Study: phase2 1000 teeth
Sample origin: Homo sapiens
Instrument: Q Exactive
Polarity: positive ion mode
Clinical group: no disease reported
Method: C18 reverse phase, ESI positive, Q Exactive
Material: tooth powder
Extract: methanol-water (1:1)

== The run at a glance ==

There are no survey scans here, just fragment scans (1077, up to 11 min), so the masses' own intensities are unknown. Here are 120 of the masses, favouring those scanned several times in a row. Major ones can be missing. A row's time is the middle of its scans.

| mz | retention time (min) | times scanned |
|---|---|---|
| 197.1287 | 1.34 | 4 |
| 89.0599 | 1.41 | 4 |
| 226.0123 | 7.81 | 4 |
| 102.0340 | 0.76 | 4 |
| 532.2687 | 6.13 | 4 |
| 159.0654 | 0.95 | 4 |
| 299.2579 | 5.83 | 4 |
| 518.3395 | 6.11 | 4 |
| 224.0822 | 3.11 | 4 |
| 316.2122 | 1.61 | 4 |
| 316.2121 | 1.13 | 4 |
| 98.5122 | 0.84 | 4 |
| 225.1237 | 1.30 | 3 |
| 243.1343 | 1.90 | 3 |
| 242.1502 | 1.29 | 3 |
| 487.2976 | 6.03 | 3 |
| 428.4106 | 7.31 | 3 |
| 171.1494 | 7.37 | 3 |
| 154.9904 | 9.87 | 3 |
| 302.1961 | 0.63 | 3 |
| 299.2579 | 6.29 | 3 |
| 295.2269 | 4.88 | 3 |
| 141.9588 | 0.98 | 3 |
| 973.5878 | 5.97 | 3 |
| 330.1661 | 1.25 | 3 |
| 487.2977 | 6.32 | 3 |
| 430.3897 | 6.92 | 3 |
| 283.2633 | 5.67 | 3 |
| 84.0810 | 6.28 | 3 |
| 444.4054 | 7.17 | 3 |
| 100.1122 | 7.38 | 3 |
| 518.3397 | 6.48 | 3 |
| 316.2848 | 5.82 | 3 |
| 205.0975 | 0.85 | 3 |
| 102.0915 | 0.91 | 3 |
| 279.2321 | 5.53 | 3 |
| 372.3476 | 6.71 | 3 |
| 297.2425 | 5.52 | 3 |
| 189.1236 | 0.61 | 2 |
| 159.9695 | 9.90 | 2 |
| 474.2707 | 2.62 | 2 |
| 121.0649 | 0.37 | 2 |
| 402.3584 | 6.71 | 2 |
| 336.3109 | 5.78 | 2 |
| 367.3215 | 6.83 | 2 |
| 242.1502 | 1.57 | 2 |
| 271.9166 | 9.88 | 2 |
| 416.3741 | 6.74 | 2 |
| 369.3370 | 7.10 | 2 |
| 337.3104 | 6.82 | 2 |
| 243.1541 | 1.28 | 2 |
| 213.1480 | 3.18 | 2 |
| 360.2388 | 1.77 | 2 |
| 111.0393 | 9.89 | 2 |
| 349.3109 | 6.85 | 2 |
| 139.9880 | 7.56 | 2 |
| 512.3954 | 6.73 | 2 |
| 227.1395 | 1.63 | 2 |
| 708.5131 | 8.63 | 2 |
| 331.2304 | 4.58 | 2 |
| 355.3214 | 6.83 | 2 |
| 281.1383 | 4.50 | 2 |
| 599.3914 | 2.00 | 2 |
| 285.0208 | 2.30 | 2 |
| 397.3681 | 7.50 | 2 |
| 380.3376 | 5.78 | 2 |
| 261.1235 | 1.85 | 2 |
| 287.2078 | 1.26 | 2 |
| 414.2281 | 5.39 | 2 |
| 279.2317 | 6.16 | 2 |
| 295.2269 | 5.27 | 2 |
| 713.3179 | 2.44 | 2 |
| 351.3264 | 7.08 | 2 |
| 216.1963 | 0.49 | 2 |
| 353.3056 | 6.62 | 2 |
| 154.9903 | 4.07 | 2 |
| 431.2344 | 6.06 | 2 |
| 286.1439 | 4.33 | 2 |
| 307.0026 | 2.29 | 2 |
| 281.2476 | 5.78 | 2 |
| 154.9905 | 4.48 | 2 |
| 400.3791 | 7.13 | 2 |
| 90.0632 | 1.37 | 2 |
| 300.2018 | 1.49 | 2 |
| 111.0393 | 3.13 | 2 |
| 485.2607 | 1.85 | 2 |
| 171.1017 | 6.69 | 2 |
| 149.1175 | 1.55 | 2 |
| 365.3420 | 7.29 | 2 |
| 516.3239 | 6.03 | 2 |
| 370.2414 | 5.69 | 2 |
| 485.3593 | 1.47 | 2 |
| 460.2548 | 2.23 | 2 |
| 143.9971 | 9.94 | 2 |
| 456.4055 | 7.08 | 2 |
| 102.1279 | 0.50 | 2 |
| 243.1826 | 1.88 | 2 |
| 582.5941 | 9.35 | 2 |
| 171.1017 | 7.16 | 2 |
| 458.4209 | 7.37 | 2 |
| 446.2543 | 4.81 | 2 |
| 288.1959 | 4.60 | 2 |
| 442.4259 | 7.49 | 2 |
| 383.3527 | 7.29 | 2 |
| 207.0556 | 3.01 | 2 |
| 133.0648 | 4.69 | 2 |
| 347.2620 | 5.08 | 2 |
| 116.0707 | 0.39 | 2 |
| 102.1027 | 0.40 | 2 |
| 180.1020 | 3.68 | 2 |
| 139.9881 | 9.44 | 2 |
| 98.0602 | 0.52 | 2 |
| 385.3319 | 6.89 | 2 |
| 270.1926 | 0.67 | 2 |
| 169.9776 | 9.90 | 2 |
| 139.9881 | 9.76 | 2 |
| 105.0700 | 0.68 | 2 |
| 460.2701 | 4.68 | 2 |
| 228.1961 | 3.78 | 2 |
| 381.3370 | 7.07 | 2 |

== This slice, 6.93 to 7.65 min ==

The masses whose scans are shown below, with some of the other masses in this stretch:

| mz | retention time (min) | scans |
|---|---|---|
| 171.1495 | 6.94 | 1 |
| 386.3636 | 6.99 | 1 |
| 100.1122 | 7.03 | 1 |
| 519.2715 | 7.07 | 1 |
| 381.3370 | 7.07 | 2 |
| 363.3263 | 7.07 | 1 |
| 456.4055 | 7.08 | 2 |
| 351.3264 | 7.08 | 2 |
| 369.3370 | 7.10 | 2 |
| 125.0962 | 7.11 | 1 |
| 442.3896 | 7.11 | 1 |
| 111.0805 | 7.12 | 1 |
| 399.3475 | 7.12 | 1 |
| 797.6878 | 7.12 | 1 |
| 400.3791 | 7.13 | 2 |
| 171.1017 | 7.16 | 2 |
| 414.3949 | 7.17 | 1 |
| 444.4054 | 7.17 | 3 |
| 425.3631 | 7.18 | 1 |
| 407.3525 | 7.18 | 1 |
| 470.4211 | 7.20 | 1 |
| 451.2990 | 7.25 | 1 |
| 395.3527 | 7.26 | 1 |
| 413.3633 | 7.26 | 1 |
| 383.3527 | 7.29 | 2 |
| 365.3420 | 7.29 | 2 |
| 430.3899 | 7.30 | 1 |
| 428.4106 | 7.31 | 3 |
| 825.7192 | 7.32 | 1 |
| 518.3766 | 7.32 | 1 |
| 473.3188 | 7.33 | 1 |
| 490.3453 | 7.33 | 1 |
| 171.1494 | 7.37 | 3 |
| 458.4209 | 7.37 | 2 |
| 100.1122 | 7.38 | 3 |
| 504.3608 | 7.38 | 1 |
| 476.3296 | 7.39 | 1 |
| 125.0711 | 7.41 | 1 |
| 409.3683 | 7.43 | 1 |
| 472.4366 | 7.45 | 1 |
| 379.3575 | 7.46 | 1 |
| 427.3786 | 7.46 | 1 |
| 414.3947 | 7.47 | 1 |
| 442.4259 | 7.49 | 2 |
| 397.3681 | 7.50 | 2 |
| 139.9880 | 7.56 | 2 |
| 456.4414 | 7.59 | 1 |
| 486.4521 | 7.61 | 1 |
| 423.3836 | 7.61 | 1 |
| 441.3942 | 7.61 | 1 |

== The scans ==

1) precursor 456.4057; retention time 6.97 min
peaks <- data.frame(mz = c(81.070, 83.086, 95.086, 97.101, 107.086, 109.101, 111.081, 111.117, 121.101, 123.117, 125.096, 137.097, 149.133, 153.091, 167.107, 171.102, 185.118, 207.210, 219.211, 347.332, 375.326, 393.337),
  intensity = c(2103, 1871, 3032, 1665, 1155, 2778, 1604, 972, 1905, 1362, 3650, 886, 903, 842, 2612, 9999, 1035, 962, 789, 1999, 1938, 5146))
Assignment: Ion formula C27H54NO4+; adduct and structure open. (p = 1.00).
Assigned peaks:
81.070 C6H9+
83.086 C6H11+
95.086 C7H11+
97.101 C7H13+
107.086 C8H11+
109.101 C8H13+
111.081 C7H11O+
111.117 C8H15+
121.101 C9H13+
123.117 C9H15+
125.096 C8H13O+
137.097 C9H13O+
149.133 C11H17+
153.091 C9H13O2+
167.107 C10H15O2+
171.102 C9H15O3+
185.118 C10H17O3+
207.210 C15H27+
219.211 C16H27+
347.332 C24H43O+
375.326 C25H43O2+
393.337 C25H45O3+

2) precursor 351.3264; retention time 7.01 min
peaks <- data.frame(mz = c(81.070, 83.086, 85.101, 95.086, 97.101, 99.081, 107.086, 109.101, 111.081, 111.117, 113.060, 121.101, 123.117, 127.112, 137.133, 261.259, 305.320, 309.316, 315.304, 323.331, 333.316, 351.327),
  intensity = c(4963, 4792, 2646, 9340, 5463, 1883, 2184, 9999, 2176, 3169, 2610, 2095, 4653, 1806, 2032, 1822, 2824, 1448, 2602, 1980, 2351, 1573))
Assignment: Ion formula C23H43O2+; adduct and structure open. (p = 0.98).
Assigned peaks:
81.070 C6H9+
83.086 C6H11+
85.101 C6H13+
95.086 C7H11+
97.101 C7H13+
99.081 C6H11O+
107.086 C8H11+
109.101 C8H13+
111.081 C7H11O+
111.117 C8H15+
113.060 C6H9O2+
121.101 C9H13+
123.117 C9H15+
127.112 C8H15O+
137.133 C10H17+
261.259 C19H33+
305.320 C22H41+
309.316 C21H41O+
315.304 C23H39+
323.331 C22H43O+
333.316 C23H41O+
351.327 C23H43O2+ precursor

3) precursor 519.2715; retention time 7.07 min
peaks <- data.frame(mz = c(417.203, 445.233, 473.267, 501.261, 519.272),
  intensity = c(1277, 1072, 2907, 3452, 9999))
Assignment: Precursor loses H2O to 501.261, CH2O2 to 473.267. Tentative formulas, best first: C27H39N2O8+, score 0.88. The first would be C27H38N2O8 as [M+H]+. Assuming C27H39N2O8+: assigned product ions: 501.261 C27H37N2O7+, 473.267 C26H37N2O6+, 445.233 C24H33N2O6+, 417.203 C22H29N2O6+. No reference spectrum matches.

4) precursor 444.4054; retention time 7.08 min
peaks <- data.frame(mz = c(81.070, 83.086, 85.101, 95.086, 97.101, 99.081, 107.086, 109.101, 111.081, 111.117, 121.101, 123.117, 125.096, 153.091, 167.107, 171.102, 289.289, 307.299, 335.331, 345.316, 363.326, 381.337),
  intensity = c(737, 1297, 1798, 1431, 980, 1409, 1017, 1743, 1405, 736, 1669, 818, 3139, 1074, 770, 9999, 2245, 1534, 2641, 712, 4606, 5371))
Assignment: C26H54NO4+; most likely C26H50O4 as [M+NH4]+. No structure assigned. (p = 0.98).
Assigned peaks:
81.070 C6H9+
83.086 C6H11+
85.101 C6H13+
95.086 C7H11+
97.101 C7H13+
99.081 C6H11O+
107.086 C8H11+
109.101 C8H13+
111.081 C7H11O+
111.117 C8H15+
121.101 C9H13+
123.117 C9H15+
125.096 C8H13O+
153.091 C9H13O2+
167.107 C10H15O2+
171.102 C9H15O3+
335.331 C23H43O+
345.316 C24H41O+
363.326 C24H43O2+
381.337 C24H45O3+

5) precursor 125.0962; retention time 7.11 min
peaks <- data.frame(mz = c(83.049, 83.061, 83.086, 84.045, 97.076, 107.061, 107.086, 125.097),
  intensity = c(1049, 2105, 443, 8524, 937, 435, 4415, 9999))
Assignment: Best ion formula, uncertain: C8H13O+.

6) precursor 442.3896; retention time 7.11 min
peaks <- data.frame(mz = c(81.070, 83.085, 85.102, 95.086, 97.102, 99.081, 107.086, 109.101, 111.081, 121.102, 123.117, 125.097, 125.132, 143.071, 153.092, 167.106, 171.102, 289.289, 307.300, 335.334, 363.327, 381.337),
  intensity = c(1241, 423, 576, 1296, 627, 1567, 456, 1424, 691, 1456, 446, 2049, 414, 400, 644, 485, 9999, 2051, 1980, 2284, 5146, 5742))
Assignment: C26H52NO4+; most likely C26H48O4 as [M+NH4]+. No structure assigned. (p = 0.80).
Assigned peaks:
81.070 C6H9+
83.085 C6H11+
85.102 C6H13+
95.086 C7H11+
97.102 C7H13+
99.081 C6H11O+
107.086 C8H11+
109.101 C8H13+
111.081 C7H11O+
121.102 C9H13+
123.117 C9H15+
125.097 C8H13O+
125.132 C9H17+
143.071 C7H11O3+
153.092 C9H13O2+
167.106 C10H15O2+
171.102 C9H15O3+
307.300 C21H39O+
363.327 C24H43O2+
381.337 C24H45O3+

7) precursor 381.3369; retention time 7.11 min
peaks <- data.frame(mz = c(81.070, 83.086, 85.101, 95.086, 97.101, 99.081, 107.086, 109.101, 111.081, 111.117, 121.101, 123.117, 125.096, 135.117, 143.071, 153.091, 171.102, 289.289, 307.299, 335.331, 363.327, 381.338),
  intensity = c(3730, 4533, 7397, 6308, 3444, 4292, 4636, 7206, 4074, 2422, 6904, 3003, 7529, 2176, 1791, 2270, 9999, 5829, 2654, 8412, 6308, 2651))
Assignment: Ion formula C24H45O3+; adduct and structure open. (p = 0.98).
Assigned peaks:
81.070 C6H9+
83.086 C6H11+
85.101 C6H13+
95.086 C7H11+
97.101 C7H13+
99.081 C6H11O+
107.086 C8H11+
109.101 C8H13+
111.081 C7H11O+
111.117 C8H15+
121.101 C9H13+
123.117 C9H15+
125.096 C8H13O+
135.117 C10H15+
143.071 C7H11O3+
153.091 C9H13O2+
171.102 C9H15O3+
289.289 C21H37+
307.299 C21H39O+
335.331 C23H43O+
363.327 C24H43O2+
381.338 C24H45O3+ precursor

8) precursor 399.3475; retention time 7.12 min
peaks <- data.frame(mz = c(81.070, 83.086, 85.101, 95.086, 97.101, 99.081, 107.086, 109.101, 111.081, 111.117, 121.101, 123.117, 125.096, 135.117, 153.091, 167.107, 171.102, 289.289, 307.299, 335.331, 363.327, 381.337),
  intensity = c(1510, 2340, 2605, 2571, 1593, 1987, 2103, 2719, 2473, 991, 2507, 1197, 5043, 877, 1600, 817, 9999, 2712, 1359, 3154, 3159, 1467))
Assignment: C24H47O4+; most likely C24H46O4 as [M+H]+. No structure assigned. (p = 0.95).
Assigned peaks:
81.070 C6H9+
83.086 C6H11+
85.101 C6H13+
95.086 C7H11+
97.101 C7H13+
99.081 C6H11O+
107.086 C8H11+
109.101 C8H13+
111.081 C7H11O+
111.117 C8H15+
121.101 C9H13+
123.117 C9H15+
125.096 C8H13O+
135.117 C10H15+
153.091 C9H13O2+
167.107 C10H15O2+
171.102 C9H15O3+
289.289 C21H37+
307.299 C21H39O+
335.331 C23H43O+
363.327 C24H43O2+
381.337 C24H45O3+

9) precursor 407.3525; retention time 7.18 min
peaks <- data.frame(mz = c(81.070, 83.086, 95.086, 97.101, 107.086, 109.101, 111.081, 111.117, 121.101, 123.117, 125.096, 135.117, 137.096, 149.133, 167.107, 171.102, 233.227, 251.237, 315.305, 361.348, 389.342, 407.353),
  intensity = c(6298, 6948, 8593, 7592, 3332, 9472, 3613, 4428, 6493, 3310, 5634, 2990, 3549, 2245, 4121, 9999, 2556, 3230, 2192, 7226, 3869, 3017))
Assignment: Ion formula C26H47O3+; adduct and structure open. (p = 0.98).
Assigned peaks:
81.070 C6H9+
83.086 C6H11+
95.086 C7H11+
97.101 C7H13+
107.086 C8H11+
109.101 C8H13+
111.081 C7H11O+
111.117 C8H15+
121.101 C9H13+
123.117 C9H15+
125.096 C8H13O+
135.117 C10H15+
137.096 C9H13O+
149.133 C11H17+
167.107 C10H15O2+
171.102 C9H15O3+
233.227 C17H29+
251.237 C17H31O+
315.305 C23H39+
361.348 C25H45O+
389.342 C26H45O2+
407.353 C26H47O3+ precursor

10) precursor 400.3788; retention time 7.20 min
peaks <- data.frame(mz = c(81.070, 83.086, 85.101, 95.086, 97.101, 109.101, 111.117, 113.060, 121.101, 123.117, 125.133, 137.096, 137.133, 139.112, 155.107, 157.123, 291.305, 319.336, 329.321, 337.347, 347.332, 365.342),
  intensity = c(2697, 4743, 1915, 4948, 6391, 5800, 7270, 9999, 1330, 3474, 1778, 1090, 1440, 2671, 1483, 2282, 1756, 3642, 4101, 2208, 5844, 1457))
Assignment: C24H50NO3+; most likely C24H46O3 as [M+NH4]+. No structure assigned. (p = 0.98).
Chance of each structure for C24H46O3 [M+NH4]+:
CC(C)CCCC(C)CCCC(C)CCCC1CCC(C(C)C(=O)O)OC1 (37%)
something else (63%)
Assigned peaks:
81.070 C6H9+
83.086 C6H11+
85.101 C6H13+
95.086 C7H11+
97.101 C7H13+
109.101 C8H13+
111.117 C8H15+
113.060 C6H9O2+
121.101 C9H13+
123.117 C9H15+
125.133 C9H17+
137.096 C9H13O+
137.133 C10H17+
139.112 C9H15O+
155.107 C9H15O2+
157.123 C9H17O2+
291.305 C21H39+
319.336 C23H43+
329.321 C24H41+
337.347 C23H45O+
347.332 C24H43O+
365.342 C24H45O2+

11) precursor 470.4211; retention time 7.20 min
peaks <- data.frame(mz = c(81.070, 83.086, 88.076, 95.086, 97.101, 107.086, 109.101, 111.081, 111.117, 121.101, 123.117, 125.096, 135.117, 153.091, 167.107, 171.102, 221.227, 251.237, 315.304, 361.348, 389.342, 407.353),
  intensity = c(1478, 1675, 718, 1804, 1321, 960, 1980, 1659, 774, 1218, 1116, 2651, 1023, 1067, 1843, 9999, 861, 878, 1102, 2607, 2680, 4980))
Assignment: C28H56NO4+; most likely C28H52O4 as [M+NH4]+. No structure assigned. (p = 0.96).
Assigned peaks:
81.070 C6H9+
83.086 C6H11+
95.086 C7H11+
97.101 C7H13+
107.086 C8H11+
109.101 C8H13+
111.081 C7H11O+
111.117 C8H15+
121.101 C9H13+
123.117 C9H15+
125.096 C8H13O+
135.117 C10H15+
153.091 C9H13O2+
167.107 C10H15O2+
171.102 C9H15O3+
221.227 C16H29+
251.237 C17H31O+
361.348 C25H45O+
389.342 C26H45O2+
407.353 C26H47O3+

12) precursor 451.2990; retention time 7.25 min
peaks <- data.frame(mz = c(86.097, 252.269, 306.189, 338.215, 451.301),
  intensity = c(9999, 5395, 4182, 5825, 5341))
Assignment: Tentative formulas, best first: C25H43N2O3S+, score 0.60. The first would be C25H42N2O3S as [M+H]+. Assuming C25H43N2O3S+: assigned ions: 338.215 C19H32NO2S+, 306.189 C18H28NOS+, 252.269 C17H34N+, 86.097 C5H12N+. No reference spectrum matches.

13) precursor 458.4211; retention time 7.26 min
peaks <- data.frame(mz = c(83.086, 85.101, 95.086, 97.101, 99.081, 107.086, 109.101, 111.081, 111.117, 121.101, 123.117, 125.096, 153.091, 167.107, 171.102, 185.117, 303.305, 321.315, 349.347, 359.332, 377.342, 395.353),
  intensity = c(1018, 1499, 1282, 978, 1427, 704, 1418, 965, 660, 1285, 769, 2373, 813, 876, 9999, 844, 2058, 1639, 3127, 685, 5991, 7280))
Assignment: C27H56NO4+; most likely C27H52O4 as [M+NH4]+. No structure assigned. (p = 0.98).
Assigned peaks:
83.086 C6H11+
85.101 C6H13+
95.086 C7H11+
97.101 C7H13+
99.081 C6H11O+
107.086 C8H11+
109.101 C8H13+
111.081 C7H11O+
111.117 C8H15+
121.101 C9H13+
123.117 C9H15+
125.096 C8H13O+
153.091 C9H13O2+
167.107 C10H15O2+
171.102 C9H15O3+
185.117 C10H17O3+
349.347 C24H45O+
359.332 C25H43O+
377.342 C25H45O2+
395.353 C25H47O3+

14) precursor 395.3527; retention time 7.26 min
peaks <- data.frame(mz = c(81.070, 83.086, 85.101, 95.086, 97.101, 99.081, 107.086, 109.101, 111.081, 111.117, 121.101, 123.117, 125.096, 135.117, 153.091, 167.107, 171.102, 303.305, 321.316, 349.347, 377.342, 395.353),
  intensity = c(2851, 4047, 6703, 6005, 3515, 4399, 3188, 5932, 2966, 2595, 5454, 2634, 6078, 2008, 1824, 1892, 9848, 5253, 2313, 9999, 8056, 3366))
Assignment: Ion formula C25H47O3+; adduct and structure open. (p = 0.96).
Assigned peaks:
81.070 C6H9+
83.086 C6H11+
85.101 C6H13+
95.086 C7H11+
97.101 C7H13+
99.081 C6H11O+
107.086 C8H11+
109.101 C8H13+
111.081 C7H11O+
111.117 C8H15+
121.101 C9H13+
123.117 C9H15+
125.096 C8H13O+
135.117 C10H15+
153.091 C9H13O2+
167.107 C10H15O2+
171.102 C9H15O3+
303.305 C22H39+
321.316 C22H41O+
349.347 C24H45O+
377.342 C25H45O2+
395.353 C25H47O3+ precursor

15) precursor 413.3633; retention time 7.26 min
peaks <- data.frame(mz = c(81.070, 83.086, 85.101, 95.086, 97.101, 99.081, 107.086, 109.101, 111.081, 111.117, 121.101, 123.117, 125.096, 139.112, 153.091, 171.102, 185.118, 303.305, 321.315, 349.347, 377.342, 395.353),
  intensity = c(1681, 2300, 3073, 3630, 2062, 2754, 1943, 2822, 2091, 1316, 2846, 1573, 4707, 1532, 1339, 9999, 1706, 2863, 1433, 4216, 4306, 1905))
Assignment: C25H49O4+; most likely C25H48O4 as [M+H]+. No structure assigned. (p = 0.94).
Assigned peaks:
81.070 C6H9+
83.086 C6H11+
85.101 C6H13+
95.086 C7H11+
97.101 C7H13+
99.081 C6H11O+
107.086 C8H11+
109.101 C8H13+
111.081 C7H11O+
111.117 C8H15+
121.101 C9H13+
123.117 C9H15+
125.096 C8H13O+
139.112 C9H15O+
153.091 C9H13O2+
171.102 C9H15O3+
185.118 C10H17O3+
303.305 C22H39+
321.315 C22H41O+
349.347 C24H45O+
377.342 C25H45O2+
395.353 C25H47O3+

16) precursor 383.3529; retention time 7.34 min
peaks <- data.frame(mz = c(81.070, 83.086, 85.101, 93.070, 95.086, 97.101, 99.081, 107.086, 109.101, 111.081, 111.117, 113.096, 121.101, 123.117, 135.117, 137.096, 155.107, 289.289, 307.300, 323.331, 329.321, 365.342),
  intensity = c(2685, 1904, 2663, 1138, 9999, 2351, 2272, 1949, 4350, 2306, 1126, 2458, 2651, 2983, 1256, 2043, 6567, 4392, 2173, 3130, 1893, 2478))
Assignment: C24H47O3+; most likely C24H46O3 as [M+H]+. No structure assigned. (p = 0.78).
Assigned peaks:
81.070 C6H9+
83.086 C6H11+
85.101 C6H13+
93.070 C7H9+
95.086 C7H11+
97.101 C7H13+
99.081 C6H11O+
107.086 C8H11+
109.101 C8H13+
111.081 C7H11O+
111.117 C8H15+
113.096 C7H13O+
121.101 C9H13+
123.117 C9H15+
135.117 C10H15+
137.096 C9H13O+
155.107 C9H15O2+
289.289 C21H37+
307.300 C21H39O+
323.331 C22H43O+
329.321 C24H41+
365.342 C24H45O2+

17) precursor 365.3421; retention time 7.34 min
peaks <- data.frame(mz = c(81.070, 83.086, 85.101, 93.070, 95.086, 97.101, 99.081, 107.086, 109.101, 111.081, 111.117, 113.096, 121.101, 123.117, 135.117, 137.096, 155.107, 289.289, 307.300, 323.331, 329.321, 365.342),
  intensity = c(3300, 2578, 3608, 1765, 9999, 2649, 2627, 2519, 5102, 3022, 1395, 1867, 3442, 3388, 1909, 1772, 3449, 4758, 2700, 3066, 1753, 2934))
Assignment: Comes out with scan 16, and the two masses fit one molecule, C24H46O3, as [M+H]+ there and [M+H-H2O]+ here. That would make the ion C24H45O2+.
Assigned peaks:
81.070 C6H9+
83.086 C6H11+
85.101 C6H13+
93.070 C7H9+
95.086 C7H11+
97.101 C7H13+
99.081 C6H11O+
107.086 C8H11+
109.101 C8H13+
111.081 C7H11O+
111.117 C8H15+
113.096 C7H13O+
121.101 C9H13+
123.117 C9H15+
135.117 C10H15+
137.096 C9H13O+
155.107 C9H15O2+
289.289 C21H37+
307.300 C21H39O+
323.331 C22H43O+
329.321 C24H41+
365.342 C24H45O2+ precursor

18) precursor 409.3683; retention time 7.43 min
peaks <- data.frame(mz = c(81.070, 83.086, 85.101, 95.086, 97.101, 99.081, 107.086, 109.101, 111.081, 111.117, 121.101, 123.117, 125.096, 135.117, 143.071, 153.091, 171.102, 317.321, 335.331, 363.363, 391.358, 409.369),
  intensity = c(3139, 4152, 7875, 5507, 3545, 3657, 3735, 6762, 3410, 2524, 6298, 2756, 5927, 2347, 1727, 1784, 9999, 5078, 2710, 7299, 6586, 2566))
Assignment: Ion formula C26H49O3+; adduct and structure open. (p = 0.98).
Assigned peaks:
81.070 C6H9+
83.086 C6H11+
85.101 C6H13+
95.086 C7H11+
97.101 C7H13+
99.081 C6H11O+
107.086 C8H11+
109.101 C8H13+
111.081 C7H11O+
111.117 C8H15+
121.101 C9H13+
123.117 C9H15+
125.096 C8H13O+
135.117 C10H15+
143.071 C7H11O3+
153.091 C9H13O2+
171.102 C9H15O3+
317.321 C23H41+
335.331 C23H43O+
363.363 C25H47O+
391.358 C26H47O2+
409.369 C26H49O3+ precursor

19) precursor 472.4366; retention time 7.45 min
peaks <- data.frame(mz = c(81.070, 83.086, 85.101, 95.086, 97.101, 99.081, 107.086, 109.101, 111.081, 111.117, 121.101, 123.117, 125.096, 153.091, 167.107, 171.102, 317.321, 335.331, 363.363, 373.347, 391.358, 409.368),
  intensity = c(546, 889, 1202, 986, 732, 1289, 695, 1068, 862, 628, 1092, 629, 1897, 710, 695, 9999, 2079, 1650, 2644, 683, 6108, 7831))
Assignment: C28H58NO4+; most likely C28H54O4 as [M+NH4]+. No structure assigned. (p = 0.96).
Assigned peaks:
81.070 C6H9+
83.086 C6H11+
85.101 C6H13+
95.086 C7H11+
97.101 C7H13+
99.081 C6H11O+
107.086 C8H11+
109.101 C8H13+
111.081 C7H11O+
111.117 C8H15+
121.101 C9H13+
123.117 C9H15+
125.096 C8H13O+
153.091 C9H13O2+
167.107 C10H15O2+
171.102 C9H15O3+
363.363 C25H47O+
373.347 C26H45O+
391.358 C26H47O2+
409.368 C26H49O3+

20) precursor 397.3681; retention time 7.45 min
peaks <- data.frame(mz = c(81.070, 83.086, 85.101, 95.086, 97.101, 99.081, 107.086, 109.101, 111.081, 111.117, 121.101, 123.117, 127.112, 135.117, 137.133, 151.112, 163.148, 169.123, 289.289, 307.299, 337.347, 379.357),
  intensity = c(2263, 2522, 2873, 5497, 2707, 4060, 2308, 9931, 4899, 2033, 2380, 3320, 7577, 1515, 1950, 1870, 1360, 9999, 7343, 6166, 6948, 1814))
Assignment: Ion formula C25H49O3+; adduct and structure open. (p = 0.99).
Assigned peaks:
81.070 C6H9+
83.086 C6H11+
85.101 C6H13+
95.086 C7H11+
97.101 C7H13+
99.081 C6H11O+
107.086 C8H11+
109.101 C8H13+
111.081 C7H11O+
111.117 C8H15+
121.101 C9H13+
123.117 C9H15+
127.112 C8H15O+
135.117 C10H15+
137.133 C10H17+
151.112 C10H15O+
163.148 C12H19+
169.123 C10H17O2+
307.299 C21H39O+
337.347 C23H45O+
379.357 C25H47O2+

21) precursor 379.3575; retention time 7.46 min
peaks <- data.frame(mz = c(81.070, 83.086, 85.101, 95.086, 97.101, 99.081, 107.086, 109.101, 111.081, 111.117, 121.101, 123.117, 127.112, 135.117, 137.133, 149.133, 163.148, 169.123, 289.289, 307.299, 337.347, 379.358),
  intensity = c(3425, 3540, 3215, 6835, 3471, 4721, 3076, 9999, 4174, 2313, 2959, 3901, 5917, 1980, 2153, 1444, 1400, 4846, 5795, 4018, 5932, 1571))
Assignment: Ion formula C25H47O2+; adduct and structure open. (p = 0.98).
Assigned peaks:
81.070 C6H9+
83.086 C6H11+
85.101 C6H13+
95.086 C7H11+
97.101 C7H13+
99.081 C6H11O+
107.086 C8H11+
109.101 C8H13+
111.081 C7H11O+
111.117 C8H15+
121.101 C9H13+
123.117 C9H15+
127.112 C8H15O+
135.117 C10H15+
137.133 C10H17+
149.133 C11H17+
163.148 C12H19+
169.123 C10H17O2+
289.289 C21H37+
307.299 C21H39O+
337.347 C23H45O+
379.358 C25H47O2+ precursor

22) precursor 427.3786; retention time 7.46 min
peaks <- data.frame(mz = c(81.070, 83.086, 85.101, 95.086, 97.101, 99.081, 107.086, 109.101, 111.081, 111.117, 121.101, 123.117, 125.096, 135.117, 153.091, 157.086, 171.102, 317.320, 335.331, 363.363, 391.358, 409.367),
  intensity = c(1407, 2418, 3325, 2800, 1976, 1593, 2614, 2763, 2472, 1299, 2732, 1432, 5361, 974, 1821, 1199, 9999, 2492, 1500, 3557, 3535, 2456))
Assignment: C26H51O4+; most likely C26H50O4 as [M+H]+. No structure assigned. (p = 0.94).
Assigned peaks:
81.070 C6H9+
83.086 C6H11+
85.101 C6H13+
95.086 C7H11+
97.101 C7H13+
99.081 C6H11O+
107.086 C8H11+
109.101 C8H13+
111.081 C7H11O+
111.117 C8H15+
121.101 C9H13+
123.117 C9H15+
125.096 C8H13O+
135.117 C10H15+
153.091 C9H13O2+
157.086 C8H13O3+
171.102 C9H15O3+
317.320 C23H41+
335.331 C23H43O+
363.363 C25H47O+
391.358 C26H47O2+
409.367 C26H49O3+

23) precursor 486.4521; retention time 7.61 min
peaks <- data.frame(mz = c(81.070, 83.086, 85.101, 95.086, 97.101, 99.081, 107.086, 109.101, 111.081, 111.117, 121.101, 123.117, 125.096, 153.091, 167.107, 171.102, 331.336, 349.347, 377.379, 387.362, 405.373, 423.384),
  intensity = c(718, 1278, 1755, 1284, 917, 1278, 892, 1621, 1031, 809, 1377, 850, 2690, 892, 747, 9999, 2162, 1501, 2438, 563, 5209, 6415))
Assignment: C29H60NO4+; most likely C29H56O4 as [M+NH4]+. No structure assigned. (p = 0.97).
Assigned peaks:
81.070 C6H9+
83.086 C6H11+
85.101 C6H13+
95.086 C7H11+
97.101 C7H13+
99.081 C6H11O+
107.086 C8H11+
109.101 C8H13+
111.081 C7H11O+
111.117 C8H15+
121.101 C9H13+
123.117 C9H15+
125.096 C8H13O+
153.091 C9H13O2+
167.107 C10H15O2+
171.102 C9H15O3+
377.379 C26H49O+
387.362 C27H47O+
405.373 C27H49O2+
423.384 C27H51O3+

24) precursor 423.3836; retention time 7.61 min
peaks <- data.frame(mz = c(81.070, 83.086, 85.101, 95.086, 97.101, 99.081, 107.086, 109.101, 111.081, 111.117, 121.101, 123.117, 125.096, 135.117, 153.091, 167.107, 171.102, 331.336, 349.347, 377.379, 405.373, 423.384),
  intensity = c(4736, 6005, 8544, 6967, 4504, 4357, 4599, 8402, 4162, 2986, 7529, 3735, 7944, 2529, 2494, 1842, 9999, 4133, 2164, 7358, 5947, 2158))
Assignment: Ion formula C27H51O3+; adduct and structure open. (p = 0.93).
Assigned peaks:
81.070 C6H9+
83.086 C6H11+
85.101 C6H13+
95.086 C7H11+
97.101 C7H13+
99.081 C6H11O+
107.086 C8H11+
109.101 C8H13+
111.081 C7H11O+
111.117 C8H15+
121.101 C9H13+
123.117 C9H15+
125.096 C8H13O+
135.117 C10H15+
153.091 C9H13O2+
167.107 C10H15O2+
171.102 C9H15O3+
331.336 C24H43+
349.347 C24H45O+
377.379 C26H49O+
405.373 C27H49O2+
423.384 C27H51O3+ precursor

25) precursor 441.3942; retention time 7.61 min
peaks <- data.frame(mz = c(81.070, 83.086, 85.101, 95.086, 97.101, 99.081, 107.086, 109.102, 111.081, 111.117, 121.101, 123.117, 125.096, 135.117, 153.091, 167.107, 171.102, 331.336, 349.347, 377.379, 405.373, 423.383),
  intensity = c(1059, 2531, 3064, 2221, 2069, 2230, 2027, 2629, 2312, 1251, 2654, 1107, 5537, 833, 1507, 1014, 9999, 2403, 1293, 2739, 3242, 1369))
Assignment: C27H53O4+; most likely C27H52O4 as [M+H]+. No structure assigned. (p = 0.95).
Assigned peaks:
81.070 C6H9+
83.086 C6H11+
85.101 C6H13+
95.086 C7H11+
97.101 C7H13+
99.081 C6H11O+
107.086 C8H11+
109.102 C8H13+
111.081 C7H11O+
111.117 C8H15+
121.101 C9H13+
123.117 C9H15+
125.096 C8H13O+
135.117 C10H15+
153.091 C9H13O2+
167.107 C10H15O2+
171.102 C9H15O3+
331.336 C24H43+
349.347 C24H45O+
377.379 C26H49O+
405.373 C27H49O2+
423.383 C27H51O3+

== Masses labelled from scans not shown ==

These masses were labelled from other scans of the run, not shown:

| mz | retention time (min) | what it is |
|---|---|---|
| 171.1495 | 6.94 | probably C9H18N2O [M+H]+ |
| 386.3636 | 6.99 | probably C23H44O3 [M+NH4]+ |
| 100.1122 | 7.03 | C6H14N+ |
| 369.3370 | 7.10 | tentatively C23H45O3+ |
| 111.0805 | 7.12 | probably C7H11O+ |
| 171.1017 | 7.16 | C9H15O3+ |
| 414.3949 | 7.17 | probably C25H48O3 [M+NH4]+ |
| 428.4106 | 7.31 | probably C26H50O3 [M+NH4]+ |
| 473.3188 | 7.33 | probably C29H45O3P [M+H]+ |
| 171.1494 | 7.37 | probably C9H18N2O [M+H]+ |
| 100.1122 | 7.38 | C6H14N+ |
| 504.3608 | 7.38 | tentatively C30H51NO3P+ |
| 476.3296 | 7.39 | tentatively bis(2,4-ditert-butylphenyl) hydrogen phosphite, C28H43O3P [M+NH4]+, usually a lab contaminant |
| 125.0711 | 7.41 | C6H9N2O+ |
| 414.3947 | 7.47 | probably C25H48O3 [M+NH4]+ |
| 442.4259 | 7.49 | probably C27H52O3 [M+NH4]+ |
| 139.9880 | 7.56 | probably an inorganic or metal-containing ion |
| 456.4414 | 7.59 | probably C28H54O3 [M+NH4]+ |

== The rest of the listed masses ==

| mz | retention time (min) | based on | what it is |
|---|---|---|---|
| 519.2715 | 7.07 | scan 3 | not assigned |
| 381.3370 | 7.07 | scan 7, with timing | probably [M+H-H2O]+ of the molecule that gives 399.3475 (C24H46O4) |
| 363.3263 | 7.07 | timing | probably [M+H-2H2O]+ of the molecule that gives 399.3475 (C24H46O4) |
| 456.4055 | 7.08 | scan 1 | C27H54NO4+ |
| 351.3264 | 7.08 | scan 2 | C23H43O2+ |
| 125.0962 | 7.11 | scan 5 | tentatively C8H13O+ |
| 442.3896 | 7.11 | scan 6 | probably C26H48O4 [M+NH4]+ |
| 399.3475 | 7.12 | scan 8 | probably C24H46O4 [M+H]+ |
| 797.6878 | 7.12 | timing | probably [2M+H]+ of the molecule that gives 399.3475 (C24H46O4) |
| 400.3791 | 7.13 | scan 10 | probably C24H46O3 [M+NH4]+ |
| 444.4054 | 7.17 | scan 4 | probably C26H50O4 [M+NH4]+ |
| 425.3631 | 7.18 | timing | probably [M+H]+ of the molecule that gives 442.3896 (C26H48O4) |
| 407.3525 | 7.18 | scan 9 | C26H47O3+ |
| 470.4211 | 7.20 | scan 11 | probably C28H52O4 [M+NH4]+ |
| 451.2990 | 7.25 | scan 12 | not assigned |
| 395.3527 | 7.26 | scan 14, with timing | probably [M+H-H2O]+ of the molecule that gives 413.3633 (C25H48O4) |
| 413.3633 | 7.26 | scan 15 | probably C25H48O4 [M+H]+ |
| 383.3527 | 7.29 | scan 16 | probably C24H46O3 [M+H]+ |
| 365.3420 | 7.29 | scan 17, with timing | probably [M+H-H2O]+ of the molecule that gives 383.3527 (C24H46O3) |
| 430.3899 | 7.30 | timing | probably [M+NH4]+ of the molecule that gives 413.3633 (C25H48O4) |
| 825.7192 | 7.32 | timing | probably [2M+H]+ of the molecule that gives 413.3633 (C25H48O4) |
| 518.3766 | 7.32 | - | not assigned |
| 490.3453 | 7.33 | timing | probably [M+NH4]+ of the molecule that gives 473.3188 (C29H45O3P) |
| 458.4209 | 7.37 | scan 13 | probably C27H52O4 [M+NH4]+ |
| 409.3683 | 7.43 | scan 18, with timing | probably [M+H-H2O]+ of the molecule that gives 427.3786 (C26H50O4) |
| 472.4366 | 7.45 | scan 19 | probably C28H54O4 [M+NH4]+ |
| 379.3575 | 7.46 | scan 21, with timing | probably [M+H-H2O]+ of the molecule that gives 414.3947 (C25H48O3) |
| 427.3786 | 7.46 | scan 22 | probably C26H50O4 [M+H]+ |
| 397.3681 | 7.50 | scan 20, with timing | probably [M+H]+ of the molecule that gives 414.3947 (C25H48O3) |
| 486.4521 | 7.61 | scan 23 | probably C29H56O4 [M+NH4]+ |
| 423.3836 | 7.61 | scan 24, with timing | probably [M+H-H2O]+ of the molecule that gives 441.3942 (C27H52O4) |
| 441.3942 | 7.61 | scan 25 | probably C27H52O4 [M+H]+ |

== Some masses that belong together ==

- At 7.11 min, 2 masses probably come from one molecule, C26H48O4: 442.3896 [M+NH4]+ and 425.3631 [M+H]+.
- At 7.12 min, 4 masses probably come from one molecule, C24H46O4: 399.3475 [M+H]+, 381.3370 [M+H-H2O]+, 363.3263 [M+H-2H2O]+ and 797.6878 [2M+H]+.
- At 7.26 min, 4 masses probably come from one molecule, C25H48O4: 413.3633 [M+H]+, 430.3899 [M+NH4]+, 395.3527 [M+H-H2O]+ and 825.7192 [2M+H]+.
- At 7.29 min, 2 masses probably come from one molecule, C24H46O3: 383.3527 [M+H]+ and 365.3420 [M+H-H2O]+.
- At 7.33 min, 2 masses probably come from one molecule, C29H45O3P: 473.3188 [M+H]+ and 490.3453 [M+NH4]+.
- At 7.46 min, 2 masses probably come from one molecule, C26H50O4: 427.3786 [M+H]+ and 409.3683 [M+H-H2O]+.
- At 7.47 min, 3 masses probably come from one molecule, C25H48O3: 414.3947 [M+NH4]+, 397.3681 [M+H]+ and 379.3575 [M+H-H2O]+.
- At 7.61 min, 2 masses probably come from one molecule, C27H52O4: 441.3942 [M+H]+ and 423.3836 [M+H-H2O]+.